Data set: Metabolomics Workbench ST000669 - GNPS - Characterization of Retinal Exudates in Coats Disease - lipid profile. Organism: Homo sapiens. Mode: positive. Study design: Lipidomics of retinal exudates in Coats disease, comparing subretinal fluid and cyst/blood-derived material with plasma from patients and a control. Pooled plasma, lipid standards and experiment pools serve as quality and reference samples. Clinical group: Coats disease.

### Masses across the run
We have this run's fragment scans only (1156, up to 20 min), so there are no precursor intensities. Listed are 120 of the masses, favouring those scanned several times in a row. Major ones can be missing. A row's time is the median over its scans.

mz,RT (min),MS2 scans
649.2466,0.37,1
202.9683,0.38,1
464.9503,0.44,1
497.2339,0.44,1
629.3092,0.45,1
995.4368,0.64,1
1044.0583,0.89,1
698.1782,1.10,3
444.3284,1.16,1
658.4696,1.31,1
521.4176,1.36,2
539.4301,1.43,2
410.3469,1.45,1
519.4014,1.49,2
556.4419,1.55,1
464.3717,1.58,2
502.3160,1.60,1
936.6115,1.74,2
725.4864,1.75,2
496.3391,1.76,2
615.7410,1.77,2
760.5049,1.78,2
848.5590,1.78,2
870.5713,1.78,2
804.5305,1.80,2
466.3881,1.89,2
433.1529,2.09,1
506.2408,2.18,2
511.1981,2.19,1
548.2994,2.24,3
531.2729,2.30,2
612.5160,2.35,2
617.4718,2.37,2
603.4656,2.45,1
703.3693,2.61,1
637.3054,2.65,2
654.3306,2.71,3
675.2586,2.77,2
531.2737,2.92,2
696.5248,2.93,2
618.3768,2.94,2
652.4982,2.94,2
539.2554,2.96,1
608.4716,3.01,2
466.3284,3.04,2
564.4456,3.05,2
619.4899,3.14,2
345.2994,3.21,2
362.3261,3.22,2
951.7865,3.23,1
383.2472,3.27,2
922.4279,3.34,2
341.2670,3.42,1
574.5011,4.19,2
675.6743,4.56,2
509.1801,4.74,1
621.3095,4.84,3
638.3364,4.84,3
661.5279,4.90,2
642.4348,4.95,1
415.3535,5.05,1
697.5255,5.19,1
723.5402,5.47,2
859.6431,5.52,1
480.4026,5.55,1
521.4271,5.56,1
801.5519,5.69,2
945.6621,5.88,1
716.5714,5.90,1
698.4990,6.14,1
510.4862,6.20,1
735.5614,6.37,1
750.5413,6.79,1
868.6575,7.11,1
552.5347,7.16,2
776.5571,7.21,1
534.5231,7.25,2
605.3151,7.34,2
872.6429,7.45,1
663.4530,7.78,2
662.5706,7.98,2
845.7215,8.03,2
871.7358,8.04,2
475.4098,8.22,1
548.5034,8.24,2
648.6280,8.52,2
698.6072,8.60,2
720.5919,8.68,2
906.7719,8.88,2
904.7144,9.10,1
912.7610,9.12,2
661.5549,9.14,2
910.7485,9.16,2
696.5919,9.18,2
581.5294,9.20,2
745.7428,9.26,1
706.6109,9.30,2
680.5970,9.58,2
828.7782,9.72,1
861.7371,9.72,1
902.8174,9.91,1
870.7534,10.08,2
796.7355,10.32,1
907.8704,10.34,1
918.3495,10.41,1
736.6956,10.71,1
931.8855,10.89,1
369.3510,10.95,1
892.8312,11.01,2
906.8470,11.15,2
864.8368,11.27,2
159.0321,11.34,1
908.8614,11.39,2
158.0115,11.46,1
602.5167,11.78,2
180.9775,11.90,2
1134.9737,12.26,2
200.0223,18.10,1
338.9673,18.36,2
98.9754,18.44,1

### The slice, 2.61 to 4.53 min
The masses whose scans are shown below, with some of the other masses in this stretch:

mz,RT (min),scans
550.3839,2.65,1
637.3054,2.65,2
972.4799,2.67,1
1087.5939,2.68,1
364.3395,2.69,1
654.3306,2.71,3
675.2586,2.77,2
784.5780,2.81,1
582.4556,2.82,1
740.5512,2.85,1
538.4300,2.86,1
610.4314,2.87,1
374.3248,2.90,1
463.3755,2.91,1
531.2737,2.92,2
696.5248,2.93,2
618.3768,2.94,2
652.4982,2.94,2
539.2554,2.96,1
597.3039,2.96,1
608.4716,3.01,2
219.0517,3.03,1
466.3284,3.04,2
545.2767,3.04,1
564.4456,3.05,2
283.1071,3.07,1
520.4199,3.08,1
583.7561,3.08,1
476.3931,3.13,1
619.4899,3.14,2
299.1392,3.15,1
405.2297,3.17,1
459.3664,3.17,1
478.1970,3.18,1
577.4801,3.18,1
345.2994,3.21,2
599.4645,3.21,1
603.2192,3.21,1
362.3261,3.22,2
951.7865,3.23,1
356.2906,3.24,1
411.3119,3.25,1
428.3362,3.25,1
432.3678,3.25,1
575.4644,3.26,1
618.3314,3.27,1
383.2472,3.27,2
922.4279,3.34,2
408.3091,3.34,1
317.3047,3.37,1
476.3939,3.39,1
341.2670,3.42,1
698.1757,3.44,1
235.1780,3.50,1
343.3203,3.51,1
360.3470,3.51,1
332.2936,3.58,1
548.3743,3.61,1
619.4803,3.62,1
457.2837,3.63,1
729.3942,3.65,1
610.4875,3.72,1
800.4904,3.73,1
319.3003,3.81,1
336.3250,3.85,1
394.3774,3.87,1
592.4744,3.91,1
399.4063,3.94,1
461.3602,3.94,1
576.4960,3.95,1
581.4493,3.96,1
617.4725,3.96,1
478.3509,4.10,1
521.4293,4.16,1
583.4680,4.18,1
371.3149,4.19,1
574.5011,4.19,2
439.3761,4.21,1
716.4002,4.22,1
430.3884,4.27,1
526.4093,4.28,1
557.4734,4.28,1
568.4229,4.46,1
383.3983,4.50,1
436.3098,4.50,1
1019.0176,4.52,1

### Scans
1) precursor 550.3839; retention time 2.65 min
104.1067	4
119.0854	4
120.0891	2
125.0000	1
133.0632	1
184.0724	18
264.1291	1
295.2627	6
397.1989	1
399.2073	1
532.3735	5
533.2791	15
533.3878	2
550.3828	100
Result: Fragments are those of a lysophosphatidylcholine. Mass fits LPC 20:1, C28H56NO7P, as [M+H]+.
Peak assignments: 104.1067 = C5H14NO+ | 119.0854 = C9H11+ | 125.0000 = C2H6O4P+ | 184.0724 = C5H15NO4P+ | 295.2627 = C19H35O2+ | 532.3735 = C28H55NO6P+ (H2O lost) | 550.3828 = precursor

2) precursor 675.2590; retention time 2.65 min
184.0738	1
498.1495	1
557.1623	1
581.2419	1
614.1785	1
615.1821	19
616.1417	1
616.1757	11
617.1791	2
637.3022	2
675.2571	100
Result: Tentative composition C33H50KO8P2+. This ion alone may not settle the call.

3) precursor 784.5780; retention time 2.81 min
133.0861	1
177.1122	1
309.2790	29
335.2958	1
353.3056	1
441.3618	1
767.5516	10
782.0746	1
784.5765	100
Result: Ion C40H82NO13+, likely [M+NH4]+ of C40H78O13; structure open. Estimated probability 0.91.
Chance of each structure for C40H78O13 [M+NH4]+: CCCCCCCCC=CCCCCCCCC(=O)OCCOCCOCCOCCOCCOCCOCCOCCOCCOCCOCCO (in silico) 0.18 | not listed 0.82
Peak assignments: 133.0861 = C6H13O3+ | 309.2790 = C20H37O2+ | 767.5516 = C40H79O13+ (NH3 lost) | 784.5765 = precursor

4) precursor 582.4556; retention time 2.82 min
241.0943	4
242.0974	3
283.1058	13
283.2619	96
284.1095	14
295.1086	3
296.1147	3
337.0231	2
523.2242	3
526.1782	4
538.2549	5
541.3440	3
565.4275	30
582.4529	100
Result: Ion C30H64NO9+, likely [M+NH4]+ of C30H60O9; structure open. Estimated probability 0.94. Likely class: Fatty Acyls.
Chance of each structure for C30H60O9 [M+NH4]+: CCCCCCCCCCCCCCCC(=O)OCCOCCOCCOCCOCCOCCOCCO 0.49 | not listed 0.51
Peak assignments: 283.2619 = C18H35O2+ | 565.4275 = C30H61O9+ (NH3 lost) | 582.4529 = precursor

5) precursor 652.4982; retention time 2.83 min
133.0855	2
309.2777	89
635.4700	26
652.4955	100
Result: Ion C34H70NO10+, likely [M+NH4]+ of C34H66O10; structure open. Estimated probability 0.99.
Chance of each structure for C34H66O10 [M+NH4]+: CCCCCCCCC=CCCCCCCCC(=O)OCCOCCOCCOCCOCCOCCOCCOCCO 0.46 | not listed 0.54
Peak assignments: 309.2777 = C20H37O2+ | 635.4700 = C34H67O10+ (NH3 lost) | 652.4955 = precursor

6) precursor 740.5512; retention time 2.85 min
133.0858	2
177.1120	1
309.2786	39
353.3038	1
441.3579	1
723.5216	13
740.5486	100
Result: Ion C38H78NO12+, likely [M+NH4]+ of C38H74O12; structure open. Estimated probability 0.97. Likely class: Fatty Acyls.
Chance of each structure for C38H74O12 [M+NH4]+: CCCCCCCCC=CCCCCCCCC(=O)OCCOCCOCCOCCOCCOCCOCCOCCOCCOCCO (in silico) 0.19 | not listed 0.81
Peak assignments: 133.0858 = C6H13O3+ | 309.2786 = C20H37O2+ | 723.5216 = C38H75O12+ (NH3 lost) | 740.5486 = precursor

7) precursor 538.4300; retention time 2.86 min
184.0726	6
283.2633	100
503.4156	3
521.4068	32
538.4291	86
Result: Precursor loses NH3 to 521.4068. Ranked ion formulas (unconfirmed): C28H60NO8+, score 0.78. The first would be C28H56O8 as [M+NH4]+. Under C28H60NO8+: fragments: 521.4068 C28H57O8+, 283.2633 C18H35O2+. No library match.

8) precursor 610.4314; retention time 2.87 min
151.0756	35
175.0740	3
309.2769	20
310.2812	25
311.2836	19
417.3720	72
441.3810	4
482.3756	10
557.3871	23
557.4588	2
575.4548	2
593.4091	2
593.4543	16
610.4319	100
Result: Composition C34H60NO8+; not identified further. Estimated probability 1.00. Likely class: Prenol lipids.
Peak assignments: 151.0756 = C9H11O2+ | 309.2769 = C20H37O2+ | 417.3720 = C28H49O2+ (C6H11NO6 lost) | 482.3756 = C32H50O3+• | 557.3871 = C34H53O6+ (2 H2O + NH3 lost) | 610.4319 = precursor

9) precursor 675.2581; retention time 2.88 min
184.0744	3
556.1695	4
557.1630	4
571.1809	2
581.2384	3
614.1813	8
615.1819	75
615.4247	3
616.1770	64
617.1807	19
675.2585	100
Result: Tentative composition C33H50KO8P2+. This ion alone may not settle the call.

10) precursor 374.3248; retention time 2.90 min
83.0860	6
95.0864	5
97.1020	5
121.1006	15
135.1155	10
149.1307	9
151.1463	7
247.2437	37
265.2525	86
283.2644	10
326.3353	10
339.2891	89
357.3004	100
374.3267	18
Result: Lipid MG 18:1 (C21H40O4, [M+NH4]+); chains and positions are not fixed. Estimated probability 0.90.
Peak assignments: 83.0860 = C6H11+ | 95.0864 = C7H11+ | 97.1020 = C7H13+ | 121.1006 = C9H13+ | 265.2525 = C18H33O+ | 283.2644 = C18H35O2+ (C3H9NO2 lost) | 339.2891 = C21H39O3+ (H2O + NH3 lost) | 357.3004 = C21H41O4+ (NH3 lost) | 374.3267 = precursor

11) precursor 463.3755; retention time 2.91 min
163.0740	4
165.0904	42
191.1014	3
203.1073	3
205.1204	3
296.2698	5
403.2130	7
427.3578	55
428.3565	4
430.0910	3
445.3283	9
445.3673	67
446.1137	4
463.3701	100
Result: Precursor loses H2O to 445.3673. Ranked ion formulas (unconfirmed): C29H51O4+, score 0.91. The first would be C29H50O4 as [M+H]+. Under C29H51O4+: fragment formulas: 445.3673 C29H49O3+, 427.3578 C29H47O2+, 165.0904 C10H13O2+. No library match.

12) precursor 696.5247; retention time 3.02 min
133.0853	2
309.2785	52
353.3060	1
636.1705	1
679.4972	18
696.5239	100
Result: [M+NH4]+ of C36H70O11; a weak lead is CCCCCCCCC=CCCCCCCCC(=O)OCCOCCOCCOCCOCCOCCOCCOCCOCCO or something close to it. Estimated probability 0.59. Likely class: Fatty Acyls.
Peak assignments: 309.2785 = C20H37O2+ | 679.4972 = C36H71O11+ (NH3 lost) | 696.5239 = precursor

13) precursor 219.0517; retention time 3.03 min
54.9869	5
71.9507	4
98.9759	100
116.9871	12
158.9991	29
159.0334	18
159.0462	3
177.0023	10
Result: Likely metal adduct ion. Estimated probability 0.60.

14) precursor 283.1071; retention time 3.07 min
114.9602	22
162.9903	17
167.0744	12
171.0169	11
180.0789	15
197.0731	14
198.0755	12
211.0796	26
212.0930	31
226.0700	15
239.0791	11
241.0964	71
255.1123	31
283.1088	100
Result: Ion C16H15N2O3+, likely [M+H]+ of C16H14N2O3; structure open. Estimated probability 0.82.
Peak assignments: 180.0789 = C10H12O3+• | 212.0930 = C13H12N2O+• | 241.0964 = C14H13N2O2+ (C2H2O lost) | 255.1123 = C15H15N2O2+ (CO lost) | 283.1088 = precursor

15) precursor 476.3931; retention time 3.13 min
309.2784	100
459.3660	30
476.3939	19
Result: Tentative composition C26H54NO6+. This ion alone may not settle the call. Some main peaks are unassigned, so the spectrum may be mixed.

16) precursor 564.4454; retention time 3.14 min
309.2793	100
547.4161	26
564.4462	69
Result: Likely CCCCCCCCC=CCCCCCCCC(=O)OCCOCCOCCOCCOCCOCCO or a close isomer (C30H58O8, [M+NH4]+). Estimated probability 0.74. Likely class: Fatty Acyls.
Peak assignments: 309.2793 = C20H37O2+ | 564.4462 = precursor

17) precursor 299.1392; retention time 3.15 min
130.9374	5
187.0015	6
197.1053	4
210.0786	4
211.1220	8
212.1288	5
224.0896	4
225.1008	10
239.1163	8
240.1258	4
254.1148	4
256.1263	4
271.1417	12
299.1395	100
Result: Ion C17H19N2O3+, likely [M+H]+ of C17H18N2O3; structure open.

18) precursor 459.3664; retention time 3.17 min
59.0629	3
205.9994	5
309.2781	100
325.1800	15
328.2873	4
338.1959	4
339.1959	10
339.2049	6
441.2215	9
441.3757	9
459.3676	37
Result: A weak lead: FA 18:1 ester of tetraethylene glycol, C26H50O6, [M+H]+. Estimated probability 0.56.
Peak assignments: 309.2781 = C20H37O2+ (C6H14O4 lost) | 459.3676 = precursor

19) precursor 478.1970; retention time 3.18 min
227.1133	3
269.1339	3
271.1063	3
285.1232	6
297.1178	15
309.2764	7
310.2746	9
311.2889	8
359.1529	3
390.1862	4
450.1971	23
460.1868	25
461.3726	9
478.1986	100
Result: Precursor loses H2O to 460.1868. Ranked ion formulas (unconfirmed): C24H27F3N3O4+, score 0.22. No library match.

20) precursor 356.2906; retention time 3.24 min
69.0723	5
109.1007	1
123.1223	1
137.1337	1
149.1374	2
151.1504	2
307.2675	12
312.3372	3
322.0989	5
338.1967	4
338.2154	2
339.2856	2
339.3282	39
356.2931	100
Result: Tentative composition C22H39NNaO+. This ion alone may not settle the call.

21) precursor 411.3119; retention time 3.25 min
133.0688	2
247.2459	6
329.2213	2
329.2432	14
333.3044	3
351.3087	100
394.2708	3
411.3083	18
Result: Tentative composition C24H43O5+. This ion alone may not settle the call.

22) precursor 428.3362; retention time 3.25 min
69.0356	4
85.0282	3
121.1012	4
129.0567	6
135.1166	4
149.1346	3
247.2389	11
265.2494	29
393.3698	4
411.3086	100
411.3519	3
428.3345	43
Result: Ion C24H46NO5+, likely [M+NH4]+ of C24H42O5; structure open. Estimated probability 0.76.
Chance of each structure for C24H42O5 [M+NH4]+: CCCCCCCCC=CCCCCCCCC(=O)OC1COC2C(O)COC12 0.44 | CCCCCCCCC=CCCCCCCCC(=O)OCC1(CO)CCC(=O)O1 0.03 | not listed 0.53
Peak assignments: 135.1166 = C10H15+ | 411.3086 = C24H43O5+ (NH3 lost) | 428.3345 = precursor

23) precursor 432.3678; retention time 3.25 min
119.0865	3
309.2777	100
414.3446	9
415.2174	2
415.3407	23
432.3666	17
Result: Tentative composition C24H50NO5+. Some main peaks are unassigned, so the spectrum may be mixed.

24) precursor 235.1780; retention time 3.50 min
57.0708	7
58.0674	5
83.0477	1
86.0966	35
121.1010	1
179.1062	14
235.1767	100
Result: By mass alone: 86.0966 C5H12N+, 57.0708 C4H9+. Commonly read as 86.0966 (leucine or isoleucine immonium), though other structures fit. No formula scored well. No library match.

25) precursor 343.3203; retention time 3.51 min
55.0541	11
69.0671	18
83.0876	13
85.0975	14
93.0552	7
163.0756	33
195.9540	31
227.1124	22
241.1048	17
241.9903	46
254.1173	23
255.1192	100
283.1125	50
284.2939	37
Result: Tentative composition C21H43O3+. Some main peaks are unassigned, so the spectrum may be mixed.

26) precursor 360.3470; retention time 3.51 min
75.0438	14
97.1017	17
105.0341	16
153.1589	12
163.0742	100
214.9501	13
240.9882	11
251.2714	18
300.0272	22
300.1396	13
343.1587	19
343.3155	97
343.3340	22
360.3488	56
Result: By mass alone: 97.1017 C7H13+, 75.0438 C3H7O2+. No formula scored well. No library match.

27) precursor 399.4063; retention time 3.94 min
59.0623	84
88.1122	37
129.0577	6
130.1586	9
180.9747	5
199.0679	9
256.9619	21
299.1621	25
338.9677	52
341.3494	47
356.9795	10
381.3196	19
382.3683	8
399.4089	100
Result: By mass alone: 130.1586 C8H20N+, 88.1122 C5H14N+. No formula scored well. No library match.

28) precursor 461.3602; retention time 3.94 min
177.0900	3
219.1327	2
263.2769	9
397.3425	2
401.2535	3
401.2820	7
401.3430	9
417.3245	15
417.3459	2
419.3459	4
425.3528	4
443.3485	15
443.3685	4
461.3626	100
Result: Tentative composition C29H49O4+. The call may need more than this one scan.

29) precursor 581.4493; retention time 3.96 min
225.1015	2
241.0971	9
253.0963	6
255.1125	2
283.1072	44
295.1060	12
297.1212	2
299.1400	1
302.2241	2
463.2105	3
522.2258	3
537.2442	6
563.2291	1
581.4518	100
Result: Composition C36H62NaO4+; not identified further. This ion alone may not settle the call.

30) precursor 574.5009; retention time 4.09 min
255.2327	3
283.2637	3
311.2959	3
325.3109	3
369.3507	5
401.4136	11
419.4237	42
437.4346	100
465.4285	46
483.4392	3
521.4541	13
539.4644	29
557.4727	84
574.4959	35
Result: Ion C33H68NO6+, likely [M+NH4]+ of C33H64O6; structure open. Estimated probability 0.84. Likely class: Fatty Acyls.
Peak assignments: 437.4346 = C29H57O2+ (C4H11NO4 lost) | 465.4285 = C30H57O3+ | 521.4541 = C33H61O4+ (2 H2O + NH3 lost) | 539.4644 = C33H63O5+ (H2O + NH3 lost)

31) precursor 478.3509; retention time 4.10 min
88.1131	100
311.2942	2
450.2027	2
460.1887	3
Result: By mass alone: 88.1131 C5H14N+. Ranked ion formulas (unconfirmed): C28H48NO5+, score 0.49. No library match.

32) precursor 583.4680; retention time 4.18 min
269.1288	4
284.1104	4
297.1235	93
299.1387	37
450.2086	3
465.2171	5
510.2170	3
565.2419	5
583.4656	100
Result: Tentative composition C36H64NaO4+. This ion alone may not settle the call.

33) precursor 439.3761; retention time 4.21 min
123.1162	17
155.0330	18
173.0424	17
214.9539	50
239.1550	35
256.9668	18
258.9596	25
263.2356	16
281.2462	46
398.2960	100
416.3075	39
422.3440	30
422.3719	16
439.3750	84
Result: By mass alone: 123.1162 C9H15+. No formula scored well. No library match.

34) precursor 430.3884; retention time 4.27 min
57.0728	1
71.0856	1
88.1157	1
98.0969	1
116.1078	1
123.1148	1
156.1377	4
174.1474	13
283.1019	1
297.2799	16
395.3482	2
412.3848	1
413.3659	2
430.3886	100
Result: Composition C25H52NO4+; not identified further. Estimated probability 0.94. Likely class: Fatty Acyls. This scan alone may not settle the call.
Peak assignments: 71.0856 = C5H11+ | 98.0969 = C6H12N+ | 116.1078 = C6H14NO+ | 156.1377 = C9H18NO+ | 297.2799 = C19H37O2+ (C6H15NO2 lost) | 430.3886 = precursor

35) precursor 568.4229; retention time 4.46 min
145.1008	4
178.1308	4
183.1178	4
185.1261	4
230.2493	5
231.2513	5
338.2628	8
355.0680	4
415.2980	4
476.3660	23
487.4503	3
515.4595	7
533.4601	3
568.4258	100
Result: By mass alone: 145.1008 C11H13+. No formula scored well. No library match.

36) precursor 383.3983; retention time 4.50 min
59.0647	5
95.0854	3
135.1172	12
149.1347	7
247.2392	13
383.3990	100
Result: By mass alone: 135.1172 C10H15+, 95.0854 C7H11+. No formula scored well. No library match.

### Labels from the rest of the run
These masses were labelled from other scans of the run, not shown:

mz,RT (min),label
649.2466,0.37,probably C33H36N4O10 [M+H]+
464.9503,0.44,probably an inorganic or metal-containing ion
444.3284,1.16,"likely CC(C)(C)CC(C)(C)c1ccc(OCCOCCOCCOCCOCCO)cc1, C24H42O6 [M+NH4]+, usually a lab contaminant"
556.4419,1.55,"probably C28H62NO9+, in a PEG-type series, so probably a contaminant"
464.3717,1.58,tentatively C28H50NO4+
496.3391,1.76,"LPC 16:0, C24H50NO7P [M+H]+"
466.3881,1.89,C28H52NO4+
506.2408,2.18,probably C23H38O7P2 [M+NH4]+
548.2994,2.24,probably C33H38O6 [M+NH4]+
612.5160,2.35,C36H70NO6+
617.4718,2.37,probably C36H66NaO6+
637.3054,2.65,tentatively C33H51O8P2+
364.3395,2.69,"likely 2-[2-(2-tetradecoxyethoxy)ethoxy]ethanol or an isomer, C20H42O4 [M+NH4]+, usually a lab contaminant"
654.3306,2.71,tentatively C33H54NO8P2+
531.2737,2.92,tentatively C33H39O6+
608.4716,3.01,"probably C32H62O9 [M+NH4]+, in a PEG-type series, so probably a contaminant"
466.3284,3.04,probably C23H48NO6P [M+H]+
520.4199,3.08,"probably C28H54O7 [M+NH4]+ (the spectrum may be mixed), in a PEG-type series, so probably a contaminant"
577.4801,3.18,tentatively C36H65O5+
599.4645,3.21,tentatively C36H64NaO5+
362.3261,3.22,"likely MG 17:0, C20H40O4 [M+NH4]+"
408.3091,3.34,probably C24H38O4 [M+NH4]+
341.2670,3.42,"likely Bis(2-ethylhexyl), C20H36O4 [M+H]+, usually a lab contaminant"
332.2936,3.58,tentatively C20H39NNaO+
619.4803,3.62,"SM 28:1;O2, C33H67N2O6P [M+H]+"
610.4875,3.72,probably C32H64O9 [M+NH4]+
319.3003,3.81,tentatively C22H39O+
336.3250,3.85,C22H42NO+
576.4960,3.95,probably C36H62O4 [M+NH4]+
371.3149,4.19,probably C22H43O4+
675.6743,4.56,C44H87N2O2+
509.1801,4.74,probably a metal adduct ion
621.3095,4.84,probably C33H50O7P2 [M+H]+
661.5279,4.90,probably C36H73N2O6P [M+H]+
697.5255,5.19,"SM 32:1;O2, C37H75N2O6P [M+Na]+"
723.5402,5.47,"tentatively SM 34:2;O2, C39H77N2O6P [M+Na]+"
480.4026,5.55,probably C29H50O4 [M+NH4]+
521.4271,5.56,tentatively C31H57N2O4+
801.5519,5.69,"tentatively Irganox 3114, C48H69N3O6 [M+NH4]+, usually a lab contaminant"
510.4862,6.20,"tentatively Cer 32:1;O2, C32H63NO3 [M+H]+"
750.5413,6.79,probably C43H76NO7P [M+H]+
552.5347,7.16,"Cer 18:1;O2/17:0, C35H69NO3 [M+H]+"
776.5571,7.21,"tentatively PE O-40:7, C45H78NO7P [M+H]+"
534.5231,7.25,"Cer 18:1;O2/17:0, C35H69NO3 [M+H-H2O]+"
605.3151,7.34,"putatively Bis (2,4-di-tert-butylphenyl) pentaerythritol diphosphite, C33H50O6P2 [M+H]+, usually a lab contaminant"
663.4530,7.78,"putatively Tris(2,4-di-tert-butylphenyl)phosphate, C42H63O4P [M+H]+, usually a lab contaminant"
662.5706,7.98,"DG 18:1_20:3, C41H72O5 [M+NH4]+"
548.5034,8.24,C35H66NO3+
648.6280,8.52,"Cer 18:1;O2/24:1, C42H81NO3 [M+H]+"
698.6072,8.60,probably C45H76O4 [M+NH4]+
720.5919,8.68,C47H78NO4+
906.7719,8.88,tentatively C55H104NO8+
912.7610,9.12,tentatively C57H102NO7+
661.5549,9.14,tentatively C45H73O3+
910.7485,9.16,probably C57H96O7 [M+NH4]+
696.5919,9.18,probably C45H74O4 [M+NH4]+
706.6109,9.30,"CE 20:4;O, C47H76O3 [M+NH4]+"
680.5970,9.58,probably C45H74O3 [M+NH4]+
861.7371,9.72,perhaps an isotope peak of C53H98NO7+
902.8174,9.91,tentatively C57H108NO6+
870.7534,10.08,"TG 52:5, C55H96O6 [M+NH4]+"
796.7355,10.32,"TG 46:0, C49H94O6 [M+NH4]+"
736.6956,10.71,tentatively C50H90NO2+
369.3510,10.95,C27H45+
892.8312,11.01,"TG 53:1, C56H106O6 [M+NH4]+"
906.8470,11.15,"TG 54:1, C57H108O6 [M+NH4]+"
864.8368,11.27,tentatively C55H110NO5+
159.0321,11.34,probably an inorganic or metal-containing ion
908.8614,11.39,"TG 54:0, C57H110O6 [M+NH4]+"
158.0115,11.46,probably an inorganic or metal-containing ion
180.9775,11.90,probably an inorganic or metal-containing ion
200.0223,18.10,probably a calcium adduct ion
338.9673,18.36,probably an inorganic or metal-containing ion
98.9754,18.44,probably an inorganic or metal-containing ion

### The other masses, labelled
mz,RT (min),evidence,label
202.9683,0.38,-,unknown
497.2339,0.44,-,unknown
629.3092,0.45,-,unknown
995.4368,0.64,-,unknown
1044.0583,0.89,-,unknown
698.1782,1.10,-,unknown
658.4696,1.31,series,"probably an ethoxylated polymer, one of a series 44.026 Da apart in neutral mass"
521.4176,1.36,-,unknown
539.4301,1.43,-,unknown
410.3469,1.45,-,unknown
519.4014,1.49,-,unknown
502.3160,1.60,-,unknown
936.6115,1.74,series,"probably an ethoxylated polymer, one of a series 44.026 Da apart in neutral mass"
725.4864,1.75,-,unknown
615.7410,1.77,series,"probably an ethoxylated polymer, one of a series 44.026 Da apart in neutral mass"
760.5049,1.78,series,"probably an ethoxylated polymer, one of a series 44.026 Da apart in neutral mass"
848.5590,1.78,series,"probably an ethoxylated polymer, one of a series 44.026 Da apart in neutral mass"
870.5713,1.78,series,"probably an ethoxylated polymer, one of a series 44.026 Da apart in neutral mass"
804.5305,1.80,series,"probably an ethoxylated polymer, one of a series 44.026 Da apart in neutral mass"
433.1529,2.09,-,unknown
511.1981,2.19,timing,probably [M+Na]+ of the molecule that gives 506.2408 (C23H38O7P2)
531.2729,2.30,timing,probably [M+H]+ of the molecule that gives 548.2994 (C33H38O6)
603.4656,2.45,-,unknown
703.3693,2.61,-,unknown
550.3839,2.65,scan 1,"LPC 20:1, C28H56NO7P [M+H]+"
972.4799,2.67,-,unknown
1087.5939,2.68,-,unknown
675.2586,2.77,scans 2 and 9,tentatively C33H50KO8P2+
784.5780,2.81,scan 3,"probably C40H78O13 [M+NH4]+, in a PEG-type series, so probably a contaminant"
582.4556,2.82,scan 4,probably C30H60O9 [M+NH4]+
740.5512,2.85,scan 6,"probably C38H74O12 [M+NH4]+, in a PEG-type series, so probably a contaminant"
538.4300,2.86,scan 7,unknown
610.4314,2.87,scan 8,C34H60NO8+
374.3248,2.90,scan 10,"MG 18:1, C21H40O4 [M+NH4]+"
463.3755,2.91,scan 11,unknown
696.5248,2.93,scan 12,"tentatively CCCCCCCCC=CCCCCCCCC(=O)OCCOCCOCCOCCOCCOCCOCCOCCOCCO or an isomer, C36H70O11 [M+NH4]+, usually a lab contaminant"
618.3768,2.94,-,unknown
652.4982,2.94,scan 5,"probably C34H66O10 [M+NH4]+, in a PEG-type series, so probably a contaminant"
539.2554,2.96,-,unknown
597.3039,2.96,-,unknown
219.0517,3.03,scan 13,probably a metal adduct ion
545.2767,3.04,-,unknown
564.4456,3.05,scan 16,"likely CCCCCCCCC=CCCCCCCCC(=O)OCCOCCOCCOCCOCCOCCO or an isomer, C30H58O8 [M+NH4]+, usually a lab contaminant"
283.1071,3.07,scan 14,probably C16H14N2O3 [M+H]+
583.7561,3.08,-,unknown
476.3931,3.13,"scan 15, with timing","probably [M+NH4]+ of the molecule that gives 459.3664 (tentatively FA 18:1 ester of tetraethylene glycol), usually a lab contaminant"
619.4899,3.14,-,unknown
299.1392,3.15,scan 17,probably C17H18N2O3 [M+H]+
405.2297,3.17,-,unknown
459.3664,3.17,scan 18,"tentatively FA 18:1 ester of tetraethylene glycol, C26H50O6 [M+H]+, usually a lab contaminant"
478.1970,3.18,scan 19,unknown
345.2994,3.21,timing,probably [M+H]+ of the molecule that gives 362.3261 (likely MG 17:0)
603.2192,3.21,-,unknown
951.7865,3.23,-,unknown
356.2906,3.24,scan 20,tentatively C22H39NNaO+
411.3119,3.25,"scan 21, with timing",probably [M+H]+ of the molecule that gives 428.3362 (C24H42O5)
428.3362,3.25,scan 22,probably C24H42O5 [M+NH4]+
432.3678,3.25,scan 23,"tentatively C24H50NO5+ (the spectrum may be mixed), in a PEG-type series, so probably a contaminant"
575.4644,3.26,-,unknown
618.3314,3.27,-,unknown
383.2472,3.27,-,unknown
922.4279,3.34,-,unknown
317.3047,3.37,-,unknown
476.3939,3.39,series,"probably an ethoxylated polymer, one of a series 44.026 Da apart in neutral mass"
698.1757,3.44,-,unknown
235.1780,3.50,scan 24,unknown
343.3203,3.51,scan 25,tentatively C21H43O3+ (the spectrum may be mixed)
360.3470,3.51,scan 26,unknown
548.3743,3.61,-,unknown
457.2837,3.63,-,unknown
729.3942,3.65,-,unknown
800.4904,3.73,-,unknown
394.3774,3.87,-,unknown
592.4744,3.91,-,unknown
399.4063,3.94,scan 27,unknown
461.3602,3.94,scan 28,tentatively C29H49O4+
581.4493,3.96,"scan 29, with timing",probably [M+Na]+ of the molecule that gives 576.4960 (C36H62O4)
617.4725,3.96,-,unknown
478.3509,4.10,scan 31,unknown
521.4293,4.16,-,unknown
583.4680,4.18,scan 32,tentatively C36H64NaO4+
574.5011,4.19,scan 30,probably C33H64O6 [M+NH4]+
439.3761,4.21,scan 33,unknown
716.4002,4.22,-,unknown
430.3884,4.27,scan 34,probably C25H52NO4+
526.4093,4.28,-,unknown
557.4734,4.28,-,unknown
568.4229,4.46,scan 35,unknown
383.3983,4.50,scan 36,unknown
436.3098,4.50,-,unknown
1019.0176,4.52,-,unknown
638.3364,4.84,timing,probably [M+NH4]+ of the molecule that gives 621.3095 (C33H50O7P2)
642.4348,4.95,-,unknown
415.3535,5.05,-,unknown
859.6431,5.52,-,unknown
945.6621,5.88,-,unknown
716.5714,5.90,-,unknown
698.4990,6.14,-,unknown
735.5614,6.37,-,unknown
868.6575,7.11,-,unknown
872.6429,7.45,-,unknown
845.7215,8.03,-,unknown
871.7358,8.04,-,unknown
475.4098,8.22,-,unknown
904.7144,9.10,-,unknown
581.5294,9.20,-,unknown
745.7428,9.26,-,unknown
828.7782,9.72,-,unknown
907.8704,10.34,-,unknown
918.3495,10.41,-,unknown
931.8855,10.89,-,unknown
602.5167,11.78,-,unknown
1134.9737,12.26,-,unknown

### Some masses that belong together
- At 2.18 min, 2 masses probably come from one molecule, C23H38O7P2: 506.2408 [M+NH4]+ and 511.1981 [M+Na]+.
- At 2.24 min, 2 masses probably come from one molecule, C33H38O6: 548.2994 [M+NH4]+ and 531.2729 [M+H]+.
- At 3.17 min, 2 masses probably come from one molecule, tentatively FA 18:1 ester of tetraethylene glycol (C26H50O6), usually a lab contaminant: 459.3664 [M+H]+ and 476.3931 [M+NH4]+.
- At 3.22 min, 2 masses probably come from one molecule, likely MG 17:0 (C20H40O4): 362.3261 [M+NH4]+ and 345.2994 [M+H]+.
- At 3.25 min, 2 masses probably come from one molecule, C24H42O5: 428.3362 [M+NH4]+ and 411.3119 [M+H]+.
- At 3.95 min, 2 masses probably come from one molecule, C36H62O4: 576.4960 [M+NH4]+ and 581.4493 [M+Na]+.
- At 4.84 min, 2 masses probably come from one molecule, C33H50O7P2: 621.3095 [M+H]+ and 638.3364 [M+NH4]+.